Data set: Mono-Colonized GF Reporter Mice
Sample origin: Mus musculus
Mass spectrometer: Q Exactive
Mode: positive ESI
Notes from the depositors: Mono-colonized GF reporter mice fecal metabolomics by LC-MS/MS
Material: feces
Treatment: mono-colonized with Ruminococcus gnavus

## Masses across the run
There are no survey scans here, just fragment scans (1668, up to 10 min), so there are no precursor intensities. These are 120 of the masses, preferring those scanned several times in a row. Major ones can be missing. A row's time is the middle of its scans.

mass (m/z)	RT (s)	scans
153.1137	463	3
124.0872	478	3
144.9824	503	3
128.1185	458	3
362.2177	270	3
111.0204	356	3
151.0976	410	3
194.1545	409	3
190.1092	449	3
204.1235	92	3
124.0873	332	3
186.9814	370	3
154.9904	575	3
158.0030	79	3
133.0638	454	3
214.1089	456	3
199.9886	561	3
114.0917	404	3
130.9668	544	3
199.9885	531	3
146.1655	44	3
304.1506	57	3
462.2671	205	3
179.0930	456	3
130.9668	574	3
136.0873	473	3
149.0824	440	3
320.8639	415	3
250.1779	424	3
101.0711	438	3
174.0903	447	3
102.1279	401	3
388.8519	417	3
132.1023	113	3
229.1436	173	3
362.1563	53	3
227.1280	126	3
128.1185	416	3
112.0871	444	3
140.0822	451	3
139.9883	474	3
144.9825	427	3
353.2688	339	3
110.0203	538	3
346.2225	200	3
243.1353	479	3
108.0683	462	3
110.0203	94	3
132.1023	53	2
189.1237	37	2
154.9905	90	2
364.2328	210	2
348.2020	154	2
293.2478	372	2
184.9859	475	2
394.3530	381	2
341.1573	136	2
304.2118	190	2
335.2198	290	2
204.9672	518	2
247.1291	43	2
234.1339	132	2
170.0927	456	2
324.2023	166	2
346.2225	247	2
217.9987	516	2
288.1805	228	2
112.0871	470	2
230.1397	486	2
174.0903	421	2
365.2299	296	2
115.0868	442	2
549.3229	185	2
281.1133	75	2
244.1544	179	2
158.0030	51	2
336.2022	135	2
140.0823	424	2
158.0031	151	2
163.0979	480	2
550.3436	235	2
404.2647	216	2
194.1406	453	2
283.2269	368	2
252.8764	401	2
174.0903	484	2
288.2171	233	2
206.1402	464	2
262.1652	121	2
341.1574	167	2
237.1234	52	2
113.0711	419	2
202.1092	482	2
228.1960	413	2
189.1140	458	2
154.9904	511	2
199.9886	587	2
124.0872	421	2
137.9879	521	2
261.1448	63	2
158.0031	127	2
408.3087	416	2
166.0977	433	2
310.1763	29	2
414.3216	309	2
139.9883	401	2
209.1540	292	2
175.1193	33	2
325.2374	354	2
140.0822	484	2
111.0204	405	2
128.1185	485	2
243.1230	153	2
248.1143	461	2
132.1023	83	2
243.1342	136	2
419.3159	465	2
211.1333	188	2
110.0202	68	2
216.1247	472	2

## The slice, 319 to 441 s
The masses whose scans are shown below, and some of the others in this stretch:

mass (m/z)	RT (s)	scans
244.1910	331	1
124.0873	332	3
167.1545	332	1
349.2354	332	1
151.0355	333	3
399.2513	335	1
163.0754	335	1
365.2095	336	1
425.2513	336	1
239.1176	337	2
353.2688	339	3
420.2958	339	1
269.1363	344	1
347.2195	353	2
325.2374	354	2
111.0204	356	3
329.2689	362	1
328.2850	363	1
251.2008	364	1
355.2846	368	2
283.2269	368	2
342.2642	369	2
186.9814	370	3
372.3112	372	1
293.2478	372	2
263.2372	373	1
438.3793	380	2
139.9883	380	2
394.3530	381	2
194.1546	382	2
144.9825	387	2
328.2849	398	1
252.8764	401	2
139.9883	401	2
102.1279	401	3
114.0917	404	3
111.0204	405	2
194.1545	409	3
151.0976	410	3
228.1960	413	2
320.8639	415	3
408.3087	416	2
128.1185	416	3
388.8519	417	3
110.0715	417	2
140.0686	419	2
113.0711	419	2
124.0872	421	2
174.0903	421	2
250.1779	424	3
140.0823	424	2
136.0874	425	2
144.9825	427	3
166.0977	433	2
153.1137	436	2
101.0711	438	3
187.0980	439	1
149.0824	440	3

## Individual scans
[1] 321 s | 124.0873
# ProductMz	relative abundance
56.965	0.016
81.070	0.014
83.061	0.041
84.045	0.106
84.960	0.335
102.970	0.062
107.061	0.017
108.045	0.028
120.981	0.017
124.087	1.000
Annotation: Tentative composition C6H10N3+. The call may need more than this one scan.

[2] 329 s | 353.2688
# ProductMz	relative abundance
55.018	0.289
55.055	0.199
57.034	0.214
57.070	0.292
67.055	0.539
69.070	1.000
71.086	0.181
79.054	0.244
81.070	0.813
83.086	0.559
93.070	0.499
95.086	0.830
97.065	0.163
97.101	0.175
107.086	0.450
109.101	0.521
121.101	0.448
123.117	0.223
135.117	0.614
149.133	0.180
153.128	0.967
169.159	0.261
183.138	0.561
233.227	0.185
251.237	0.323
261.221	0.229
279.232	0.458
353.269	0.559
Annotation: Composition C21H37O4+; not identified further.
Peaks:
  353.269 precursor
  279.232 C18H31O2+ loss of C3H6O2
  261.221 C18H29O+ loss of C3H8O3
  251.237 C17H31O+
  233.227 C17H29+
  183.138 C11H19O2+
  169.159 C11H21O+
  153.128 C10H17O+
  149.133 C11H17+
  135.117 C10H15+
  123.117 C9H15+
  121.101 C9H13+
  109.101 C8H13+
  107.086 C8H11+
  97.101 C7H13+
  97.065 C6H9O+
  95.086 C7H11+
  93.070 C7H9+
  83.086 C6H11+
  81.070 C6H9+
  79.054 C6H7+
  71.086 C5H11+
  69.070 C5H9+
  67.055 C5H7+
  57.070 C4H9+
  57.034 C3H5O+
  55.055 C4H7+
  55.018 C3H3O+

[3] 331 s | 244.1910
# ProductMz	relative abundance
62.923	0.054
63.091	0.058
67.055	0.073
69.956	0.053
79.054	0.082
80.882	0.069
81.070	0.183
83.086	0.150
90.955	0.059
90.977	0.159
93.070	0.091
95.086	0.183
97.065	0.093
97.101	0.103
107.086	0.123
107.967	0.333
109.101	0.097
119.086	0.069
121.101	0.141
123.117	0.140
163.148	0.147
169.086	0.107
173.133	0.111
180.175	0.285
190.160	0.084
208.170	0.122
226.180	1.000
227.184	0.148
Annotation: Likely formula C13H25NO3 ([M+H]+, ion C13H26NO3+). Likely class: Fatty Acyls.
Possible structures for C13H25NO3 [M+H]+ (probability):
  0.13 13-amino-13-oxotridecanoic acid, NC(=O)CCCCCCCCCCCC(=O)O (in silico)
  0.05 N-Undecanoylglycine, CCCCCCCCCCC(=O)NCC(=O)O
  0.82 not listed
Peaks:
  226.180 C13H24NO2+ loss of H2O
  208.170 C13H22NO+ loss of 2 H2O
  190.160 C13H20N+ loss of 3 H2O
  180.175 C12H22N+ loss of CH2O2 + H2O
  173.133 C13H17+
  163.148 C12H19+
  123.117 C9H15+
  121.101 C9H13+
  119.086 C9H11+
  109.101 C8H13+
  107.086 C8H11+
  97.101 C7H13+
  97.065 C6H9O+
  95.086 C7H11+
  93.070 C7H9+
  83.086 C6H11+
  81.070 C6H9+
  79.054 C6H7+
  67.055 C5H7+

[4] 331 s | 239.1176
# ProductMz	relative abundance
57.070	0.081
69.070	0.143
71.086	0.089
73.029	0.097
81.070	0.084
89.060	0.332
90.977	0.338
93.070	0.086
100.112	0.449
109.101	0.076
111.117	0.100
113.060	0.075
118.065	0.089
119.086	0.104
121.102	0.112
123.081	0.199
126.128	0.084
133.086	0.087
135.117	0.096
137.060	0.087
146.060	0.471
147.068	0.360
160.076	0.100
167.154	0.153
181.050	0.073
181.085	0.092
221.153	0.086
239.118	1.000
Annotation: Tentative composition C15H15N2O+. The call may need more than this one scan.

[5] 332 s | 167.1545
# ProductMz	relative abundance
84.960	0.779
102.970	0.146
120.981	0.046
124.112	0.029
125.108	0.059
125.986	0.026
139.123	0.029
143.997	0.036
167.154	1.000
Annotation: Tentative composition C10H19N2+. The call may need more than this one scan.

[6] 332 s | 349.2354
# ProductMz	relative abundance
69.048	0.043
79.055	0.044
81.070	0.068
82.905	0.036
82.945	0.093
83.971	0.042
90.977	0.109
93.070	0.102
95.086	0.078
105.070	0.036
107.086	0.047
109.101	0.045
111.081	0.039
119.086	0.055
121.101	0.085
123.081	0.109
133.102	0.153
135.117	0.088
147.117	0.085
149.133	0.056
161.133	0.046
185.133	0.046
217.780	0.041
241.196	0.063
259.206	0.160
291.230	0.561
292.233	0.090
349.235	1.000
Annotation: Tentative composition C19H34NaO4+. Another ion of the same compound would help confirm this.
Peaks:
  349.235 precursor
  291.230 C17H32NaO2+ loss of C2H2O2
  259.206 C18H27O+
  241.196 C18H25+
  185.133 C14H17+
  161.133 C12H17+
  149.133 C11H17+
  147.117 C11H15+
  135.117 C10H15+
  133.102 C10H13+
  123.081 C8H11O+
  121.101 C9H13+
  119.086 C9H11+
  111.081 C7H11O+
  109.101 C8H13+
  107.086 C8H11+
  105.070 C8H9+
  95.086 C7H11+
  93.070 C7H9+
  81.070 C6H9+
  79.055 C6H7+

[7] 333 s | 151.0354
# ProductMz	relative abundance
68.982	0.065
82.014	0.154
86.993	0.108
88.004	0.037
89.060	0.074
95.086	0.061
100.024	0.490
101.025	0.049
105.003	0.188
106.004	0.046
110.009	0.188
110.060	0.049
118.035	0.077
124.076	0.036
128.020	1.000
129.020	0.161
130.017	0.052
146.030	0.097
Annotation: Likely magnesium adduct ion: MgC5H7N2O2+.

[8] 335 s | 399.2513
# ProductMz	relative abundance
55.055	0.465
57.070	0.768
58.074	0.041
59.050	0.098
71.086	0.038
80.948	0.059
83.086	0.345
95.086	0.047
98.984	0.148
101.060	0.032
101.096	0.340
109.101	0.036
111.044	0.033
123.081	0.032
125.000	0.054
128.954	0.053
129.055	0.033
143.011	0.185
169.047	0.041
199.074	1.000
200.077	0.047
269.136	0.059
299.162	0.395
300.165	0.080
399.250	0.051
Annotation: C18H39O7P, seen as [M+H]+; assigned to Tri(butoxyethyl)phosphate, CCCCOCCOP(=O)(OCCOCCCC)OCCOCCCC. Likely class: Organic phosphoric acids and derivatives.
Possible structures for C18H39O7P [M+H]+ (probability):
  0.95 Tri(butoxyethyl)phosphate, CCCCOCCOP(=O)(OCCOCCCC)OCCOCCCC
  0.05 not listed
Peaks:
  399.250 precursor
  299.162 C12H28O6P+
  199.074 C6H16O5P+
  143.011 C2H8O5P+
  125.000 C2H6O4P+
  101.096 C6H13O+
  98.984 H4O4P+
  95.086 C7H11+
  83.086 C6H11+
  59.050 C3H7O+
  57.070 C4H9+
  55.055 C4H7+

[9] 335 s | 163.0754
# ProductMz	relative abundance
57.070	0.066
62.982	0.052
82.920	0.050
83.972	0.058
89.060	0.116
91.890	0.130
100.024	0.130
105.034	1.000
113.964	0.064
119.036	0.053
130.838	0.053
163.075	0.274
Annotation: Composition C10H11O2+; not identified further.
Possible structures for C10H10O2 [M+H]+ (probability):
  0.41 Benzoylacetone, CC(=O)CC(=O)c1ccccc1
  0.10 Allyl benzoate, C=CCOC(=O)c1ccccc1
  0.49 not listed
Peaks:
  163.075 precursor
  105.034 C7H5O+ loss of C3H6O

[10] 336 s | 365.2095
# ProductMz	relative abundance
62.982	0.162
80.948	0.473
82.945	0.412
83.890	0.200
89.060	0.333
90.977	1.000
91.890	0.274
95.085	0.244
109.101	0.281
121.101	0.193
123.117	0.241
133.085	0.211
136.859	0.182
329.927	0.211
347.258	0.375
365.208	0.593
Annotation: Tentative composition C19H34KO4+. Another ion of the same compound would help confirm this.

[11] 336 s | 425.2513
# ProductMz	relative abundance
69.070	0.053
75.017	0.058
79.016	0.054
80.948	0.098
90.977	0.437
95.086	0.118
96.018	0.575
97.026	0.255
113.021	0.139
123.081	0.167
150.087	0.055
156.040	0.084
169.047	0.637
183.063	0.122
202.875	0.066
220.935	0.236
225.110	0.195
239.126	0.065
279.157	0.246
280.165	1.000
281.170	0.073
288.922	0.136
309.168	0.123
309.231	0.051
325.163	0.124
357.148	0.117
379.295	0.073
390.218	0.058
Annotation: Likely formula C21H38O7 ([M+Na]+, ion C21H38NaO7+). Another ion of the same compound would help confirm this.
Peaks:
  325.163 C15H26NaO6+
  309.168 C15H26NaO5+
  279.157 C14H24NaO4+
  239.126 C11H20NaO4+
  225.110 C10H18NaO4+
  183.063 C7H12NaO4+
  169.047 C6H10NaO4+
  123.081 C8H11O+
  113.021 C3H6NaO3+
  97.026 C3H6NaO2+
  95.086 C7H11+
  79.016 C3H4NaO+
  69.070 C5H9+

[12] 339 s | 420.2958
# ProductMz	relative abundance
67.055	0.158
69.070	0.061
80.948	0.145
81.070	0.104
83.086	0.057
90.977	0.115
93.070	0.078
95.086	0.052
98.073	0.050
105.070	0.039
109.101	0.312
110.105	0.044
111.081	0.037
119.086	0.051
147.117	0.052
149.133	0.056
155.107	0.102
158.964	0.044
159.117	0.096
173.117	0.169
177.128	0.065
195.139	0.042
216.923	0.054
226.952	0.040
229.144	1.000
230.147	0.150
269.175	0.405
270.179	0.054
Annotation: Comes out with scan 11, and the two masses fit one molecule, C21H38O7, as [M+Na]+ there and [M+NH4]+ here. That would make the ion C21H42NO7+.
Peaks:
  229.144 C12H21O4+
  195.139 C12H19O2+
  177.128 C12H17O+
  173.117 C9H17O3+
  159.117 C12H15+
  155.107 C9H15O2+
  149.133 C11H17+
  147.117 C11H15+
  119.086 C9H11+
  109.101 C8H13+
  95.086 C7H11+
  93.070 C7H9+
  83.086 C6H11+
  81.070 C6H9+
  69.070 C5H9+
  67.055 C5H7+

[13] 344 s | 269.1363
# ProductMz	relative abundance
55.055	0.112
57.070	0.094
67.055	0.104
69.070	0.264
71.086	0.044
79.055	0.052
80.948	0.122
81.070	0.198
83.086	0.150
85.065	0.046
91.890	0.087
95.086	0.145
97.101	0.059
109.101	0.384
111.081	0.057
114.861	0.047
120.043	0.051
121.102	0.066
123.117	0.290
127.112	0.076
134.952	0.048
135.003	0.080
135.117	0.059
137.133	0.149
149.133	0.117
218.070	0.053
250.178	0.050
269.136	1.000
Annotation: Tentative composition C12H22NaO5+. The call may need more than this one scan.
Peaks:
  269.136 precursor
  149.133 C11H17+
  137.133 C10H17+
  135.117 C10H15+
  127.112 C8H15O+
  123.117 C9H15+
  121.102 C9H13+
  111.081 C7H11O+
  109.101 C8H13+
  97.101 C7H13+
  95.086 C7H11+
  85.065 C5H9O+
  83.086 C6H11+
  81.070 C6H9+
  79.055 C6H7+
  71.086 C5H11+
  69.070 C5H9+
  67.055 C5H7+
  57.070 C4H9+
  55.055 C4H7+

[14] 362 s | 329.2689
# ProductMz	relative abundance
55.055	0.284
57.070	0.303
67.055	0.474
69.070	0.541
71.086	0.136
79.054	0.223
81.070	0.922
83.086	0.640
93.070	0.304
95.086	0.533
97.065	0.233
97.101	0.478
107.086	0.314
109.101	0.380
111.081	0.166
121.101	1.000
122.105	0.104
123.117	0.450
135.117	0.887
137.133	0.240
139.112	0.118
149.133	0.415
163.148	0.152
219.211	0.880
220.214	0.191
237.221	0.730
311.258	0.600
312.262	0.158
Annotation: Likely formula C19H36O4 ([M+H]+, ion C19H37O4+). Likely class: Glycerolipids.
Peaks:
  311.258 C19H35O3+ loss of H2O
  237.221 C16H29O+ loss of C3H8O3
  219.211 C16H27+
  163.148 C12H19+
  149.133 C11H17+
  139.112 C9H15O+
  137.133 C10H17+
  135.117 C10H15+
  123.117 C9H15+
  121.101 C9H13+
  111.081 C7H11O+
  109.101 C8H13+
  107.086 C8H11+
  97.101 C7H13+
  97.065 C6H9O+
  95.086 C7H11+
  93.070 C7H9+
  83.086 C6H11+
  81.070 C6H9+
  79.054 C6H7+
  71.086 C5H11+
  69.070 C5H9+
  67.055 C5H7+
  57.070 C4H9+
  55.055 C4H7+

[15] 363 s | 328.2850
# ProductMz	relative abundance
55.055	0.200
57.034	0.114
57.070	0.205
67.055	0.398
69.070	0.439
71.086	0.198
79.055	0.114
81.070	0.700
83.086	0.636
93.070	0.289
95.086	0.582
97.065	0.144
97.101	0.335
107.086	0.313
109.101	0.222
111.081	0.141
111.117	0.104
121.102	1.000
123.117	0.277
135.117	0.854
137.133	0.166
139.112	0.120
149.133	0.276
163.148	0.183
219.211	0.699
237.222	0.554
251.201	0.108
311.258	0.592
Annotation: Likely formula C19H34O3 ([M+NH4]+, ion C19H38NO3+).
Possible structures for C19H34O3 [M+NH4]+ (probability):
  0.48 oxiran-2-ylmethyl (Z)-hexadec-9-enoate, CCCCCCC=CCCCCCCCC(=O)OCC1CO1
  0.03 oxiran-2-ylmethyl 2-methylidenepentadecanoate, C=C(CCCCCCCCCCCCC)C(=O)OCC1CO1
  0.49 not listed
Peaks:
  311.258 C19H35O3+ loss of NH3
  251.201 C16H27O2+
  237.222 C16H29O+ loss of C3H9NO2
  219.211 C16H27+
  163.148 C12H19+
  149.133 C11H17+
  139.112 C9H15O+
  137.133 C10H17+
  135.117 C10H15+
  123.117 C9H15+
  121.102 C9H13+
  111.117 C8H15+
  111.081 C7H11O+
  109.101 C8H13+
  107.086 C8H11+
  97.101 C7H13+
  97.065 C6H9O+
  95.086 C7H11+
  93.070 C7H9+
  83.086 C6H11+
  81.070 C6H9+
  79.055 C6H7+
  71.086 C5H11+
  69.070 C5H9+
  67.055 C5H7+
  57.070 C4H9+
  57.034 C3H5O+
  55.055 C4H7+

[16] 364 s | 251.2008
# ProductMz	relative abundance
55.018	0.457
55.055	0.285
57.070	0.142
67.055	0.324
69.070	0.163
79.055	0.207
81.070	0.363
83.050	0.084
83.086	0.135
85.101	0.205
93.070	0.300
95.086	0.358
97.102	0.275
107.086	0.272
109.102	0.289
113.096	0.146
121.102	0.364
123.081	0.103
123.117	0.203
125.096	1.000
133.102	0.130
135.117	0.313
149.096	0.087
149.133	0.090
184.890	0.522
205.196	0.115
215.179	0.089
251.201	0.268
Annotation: Composition C16H27O2+; not identified further.
Peaks:
  251.201 precursor
  215.179 C16H23+ loss of 2 H2O
  205.196 C15H25+ loss of CH2O2
  149.133 C11H17+
  149.096 C10H13O+
  135.117 C10H15+
  133.102 C10H13+
  125.096 C8H13O+
  123.117 C9H15+
  123.081 C8H11O+
  121.102 C9H13+
  113.096 C7H13O+
  109.102 C8H13+
  107.086 C8H11+
  97.102 C7H13+
  95.086 C7H11+
  93.070 C7H9+
  85.101 C6H13+
  83.086 C6H11+
  83.050 C5H7O+
  81.070 C6H9+
  79.055 C6H7+
  69.070 C5H9+
  67.055 C5H7+
  57.070 C4H9+
  55.055 C4H7+
  55.018 C3H3O+

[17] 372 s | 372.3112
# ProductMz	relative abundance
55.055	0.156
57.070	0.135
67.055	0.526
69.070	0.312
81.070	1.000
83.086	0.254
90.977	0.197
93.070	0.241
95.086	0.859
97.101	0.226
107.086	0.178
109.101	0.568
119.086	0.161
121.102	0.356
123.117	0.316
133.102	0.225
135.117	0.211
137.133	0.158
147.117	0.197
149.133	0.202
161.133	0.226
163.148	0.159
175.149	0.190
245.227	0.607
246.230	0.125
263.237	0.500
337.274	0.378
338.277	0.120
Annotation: Level 3: C21H38O4 | [M+NH4]+ | MG 18:2 or isomer. Compound class: monoacylglycerol.
Peaks:
  337.274 C21H37O3+ loss of H2O + NH3
  263.237 C18H31O+
  245.227 C18H29+
  175.149 C13H19+
  163.148 C12H19+
  161.133 C12H17+
  149.133 C11H17+
  147.117 C11H15+
  137.133 C10H17+
  135.117 C10H15+
  133.102 C10H13+
  123.117 C9H15+
  121.102 C9H13+
  119.086 C9H11+
  109.101 C8H13+
  107.086 C8H11+
  97.101 C7H13+
  95.086 C7H11+
  93.070 C7H9+
  83.086 C6H11+
  81.070 C6H9+

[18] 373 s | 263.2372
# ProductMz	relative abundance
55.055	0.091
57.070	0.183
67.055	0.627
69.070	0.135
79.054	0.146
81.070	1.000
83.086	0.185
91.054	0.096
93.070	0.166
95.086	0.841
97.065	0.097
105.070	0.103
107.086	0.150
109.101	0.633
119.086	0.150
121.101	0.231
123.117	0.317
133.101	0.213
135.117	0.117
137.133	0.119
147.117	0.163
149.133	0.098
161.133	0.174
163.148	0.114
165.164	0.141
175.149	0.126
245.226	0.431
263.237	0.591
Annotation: Composition C18H31O+; not identified further. Likely class: Fatty Acyls.
Peaks:
  263.237 precursor
  245.226 C18H29+ loss of H2O
  175.149 C13H19+ loss of C5H12O
  165.164 C12H21+ loss of C6H10O
  163.148 C12H19+
  161.133 C12H17+
  149.133 C11H17+
  147.117 C11H15+
  137.133 C10H17+
  135.117 C10H15+
  133.101 C10H13+
  123.117 C9H15+
  121.101 C9H13+
  119.086 C9H11+
  109.101 C8H13+
  107.086 C8H11+
  105.070 C8H9+
  97.065 C6H9O+
  95.086 C7H11+
  93.070 C7H9+
  91.054 C7H7+
  83.086 C6H11+
  81.070 C6H9+
  79.054 C6H7+
  69.070 C5H9+
  67.055 C5H7+
  57.070 C4H9+
  55.055 C4H7+

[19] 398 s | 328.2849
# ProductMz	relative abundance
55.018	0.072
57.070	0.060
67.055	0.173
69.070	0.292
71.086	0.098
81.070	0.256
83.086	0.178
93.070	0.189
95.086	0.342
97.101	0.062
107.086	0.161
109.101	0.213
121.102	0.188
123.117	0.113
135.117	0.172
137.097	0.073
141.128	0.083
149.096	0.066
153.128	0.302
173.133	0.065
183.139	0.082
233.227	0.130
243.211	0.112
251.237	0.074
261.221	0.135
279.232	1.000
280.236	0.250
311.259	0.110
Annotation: Composition C19H38NO3+; not identified further.
Peaks:
  311.259 C19H35O3+ loss of NH3
  279.232 C18H31O2+
  261.221 C18H29O+
  251.237 C17H31O+ loss of C2H7NO2
  243.211 C18H27+
  233.227 C17H29+
  183.139 C11H19O2+
  173.133 C13H17+
  153.128 C10H17O+
  149.096 C10H13O+
  141.128 C9H17O+
  137.097 C9H13O+
  135.117 C10H15+
  123.117 C9H15+
  121.102 C9H13+
  109.101 C8H13+
  107.086 C8H11+
  97.101 C7H13+
  95.086 C7H11+
  93.070 C7H9+
  83.086 C6H11+
  81.070 C6H9+
  71.086 C5H11+
  69.070 C5H9+
  67.055 C5H7+
  57.070 C4H9+
  55.018 C3H3O+

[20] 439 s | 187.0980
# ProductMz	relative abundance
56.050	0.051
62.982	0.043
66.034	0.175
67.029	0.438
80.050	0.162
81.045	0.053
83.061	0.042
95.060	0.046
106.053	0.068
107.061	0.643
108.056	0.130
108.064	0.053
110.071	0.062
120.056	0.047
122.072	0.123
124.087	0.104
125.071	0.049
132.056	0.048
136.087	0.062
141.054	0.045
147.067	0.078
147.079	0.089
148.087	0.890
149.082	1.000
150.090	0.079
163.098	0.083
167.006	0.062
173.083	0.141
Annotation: Tentative composition C10H11N4+.
Peaks:
  173.083 C9H9N4+ loss of CH2
  149.082 C7H9N4+ loss of C3H2
  148.087 C8H10N3+ loss of C2HN
  147.067 C7H7N4+ loss of C3H4
  132.056 C7H6N3+ loss of C3H5N
  122.072 C6H8N3+ loss of C4H3N
  120.056 C6H6N3+ loss of C4H5N
  110.071 C5H8N3+ loss of C5H3N
  108.056 C5H6N3+ loss of C5H5N
  107.061 C6H7N2+ loss of C4H4N2
  95.060 C5H7N2+ loss of C5H4N2
  83.061 C4H7N2+
  81.045 C4H5N2+
  80.050 C5H6N+
  67.029 C3H3N2+
  66.034 C4H4N+
  56.050 C3H6N+

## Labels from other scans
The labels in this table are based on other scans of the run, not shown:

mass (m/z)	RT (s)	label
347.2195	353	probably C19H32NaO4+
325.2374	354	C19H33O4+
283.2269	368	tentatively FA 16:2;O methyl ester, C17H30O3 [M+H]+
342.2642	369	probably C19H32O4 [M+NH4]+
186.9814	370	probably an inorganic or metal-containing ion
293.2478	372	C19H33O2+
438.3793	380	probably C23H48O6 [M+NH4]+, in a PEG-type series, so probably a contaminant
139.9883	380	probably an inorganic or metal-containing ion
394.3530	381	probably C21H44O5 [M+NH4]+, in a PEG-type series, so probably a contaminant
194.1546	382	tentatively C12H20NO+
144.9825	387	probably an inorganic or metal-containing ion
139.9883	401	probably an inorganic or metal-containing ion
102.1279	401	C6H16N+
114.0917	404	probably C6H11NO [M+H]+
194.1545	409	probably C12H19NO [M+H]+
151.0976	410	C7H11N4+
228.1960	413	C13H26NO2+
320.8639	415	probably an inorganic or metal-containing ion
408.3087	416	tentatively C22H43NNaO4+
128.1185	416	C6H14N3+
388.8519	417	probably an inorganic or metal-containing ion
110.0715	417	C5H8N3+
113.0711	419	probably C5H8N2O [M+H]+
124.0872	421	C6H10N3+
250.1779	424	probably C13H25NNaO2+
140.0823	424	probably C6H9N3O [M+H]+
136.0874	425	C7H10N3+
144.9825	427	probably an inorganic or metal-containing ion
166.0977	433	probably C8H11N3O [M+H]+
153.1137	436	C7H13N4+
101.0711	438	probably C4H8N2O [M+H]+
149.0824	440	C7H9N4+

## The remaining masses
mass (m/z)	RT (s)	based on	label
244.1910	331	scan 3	probably C13H25NO3 [M+H]+
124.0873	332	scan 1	tentatively C6H10N3+
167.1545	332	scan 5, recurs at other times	tentatively C10H19N2+ (perhaps background, or a peak's tail)
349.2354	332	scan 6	tentatively C19H34NaO4+
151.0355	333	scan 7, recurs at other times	probably a magnesium adduct ion (perhaps background, or a peak's tail)
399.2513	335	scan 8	Tri(butoxyethyl)phosphate, C18H39O7P [M+H]+, usually a lab contaminant
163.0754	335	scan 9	C10H11O2+
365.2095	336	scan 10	tentatively C19H34KO4+
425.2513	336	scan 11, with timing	probably [M+Na]+ of the molecule that gives 420.2958 (C21H38O7)
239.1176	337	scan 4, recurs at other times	tentatively C15H15N2O+ (perhaps background, or a peak's tail)
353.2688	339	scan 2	C21H37O4+
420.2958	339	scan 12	probably C21H38O7 [M+NH4]+
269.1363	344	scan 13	tentatively C12H22NaO5+
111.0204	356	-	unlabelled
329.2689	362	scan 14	probably C19H36O4 [M+H]+
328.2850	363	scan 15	probably C19H34O3 [M+NH4]+
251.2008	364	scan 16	C16H27O2+
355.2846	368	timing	probably [M+H]+ of the molecule that gives 372.3112 (tentatively MG 18:2 or an isomer)
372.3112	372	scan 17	tentatively MG 18:2 or an isomer, C21H38O4 [M+NH4]+
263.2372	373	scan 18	C18H31O+
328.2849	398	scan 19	C19H38NO3+
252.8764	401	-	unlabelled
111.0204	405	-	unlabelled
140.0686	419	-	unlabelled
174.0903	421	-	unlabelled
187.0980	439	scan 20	tentatively C10H11N4+

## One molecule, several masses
- At 339 s, 2 masses probably come from one molecule, C21H38O7: 420.2958 [M+NH4]+ and 425.2513 [M+Na]+.
- At 372 s, 2 masses probably come from one molecule, tentatively MG 18:2 or an isomer (C21H38O4): 372.3112 [M+NH4]+ and 355.2846 [M+H]+.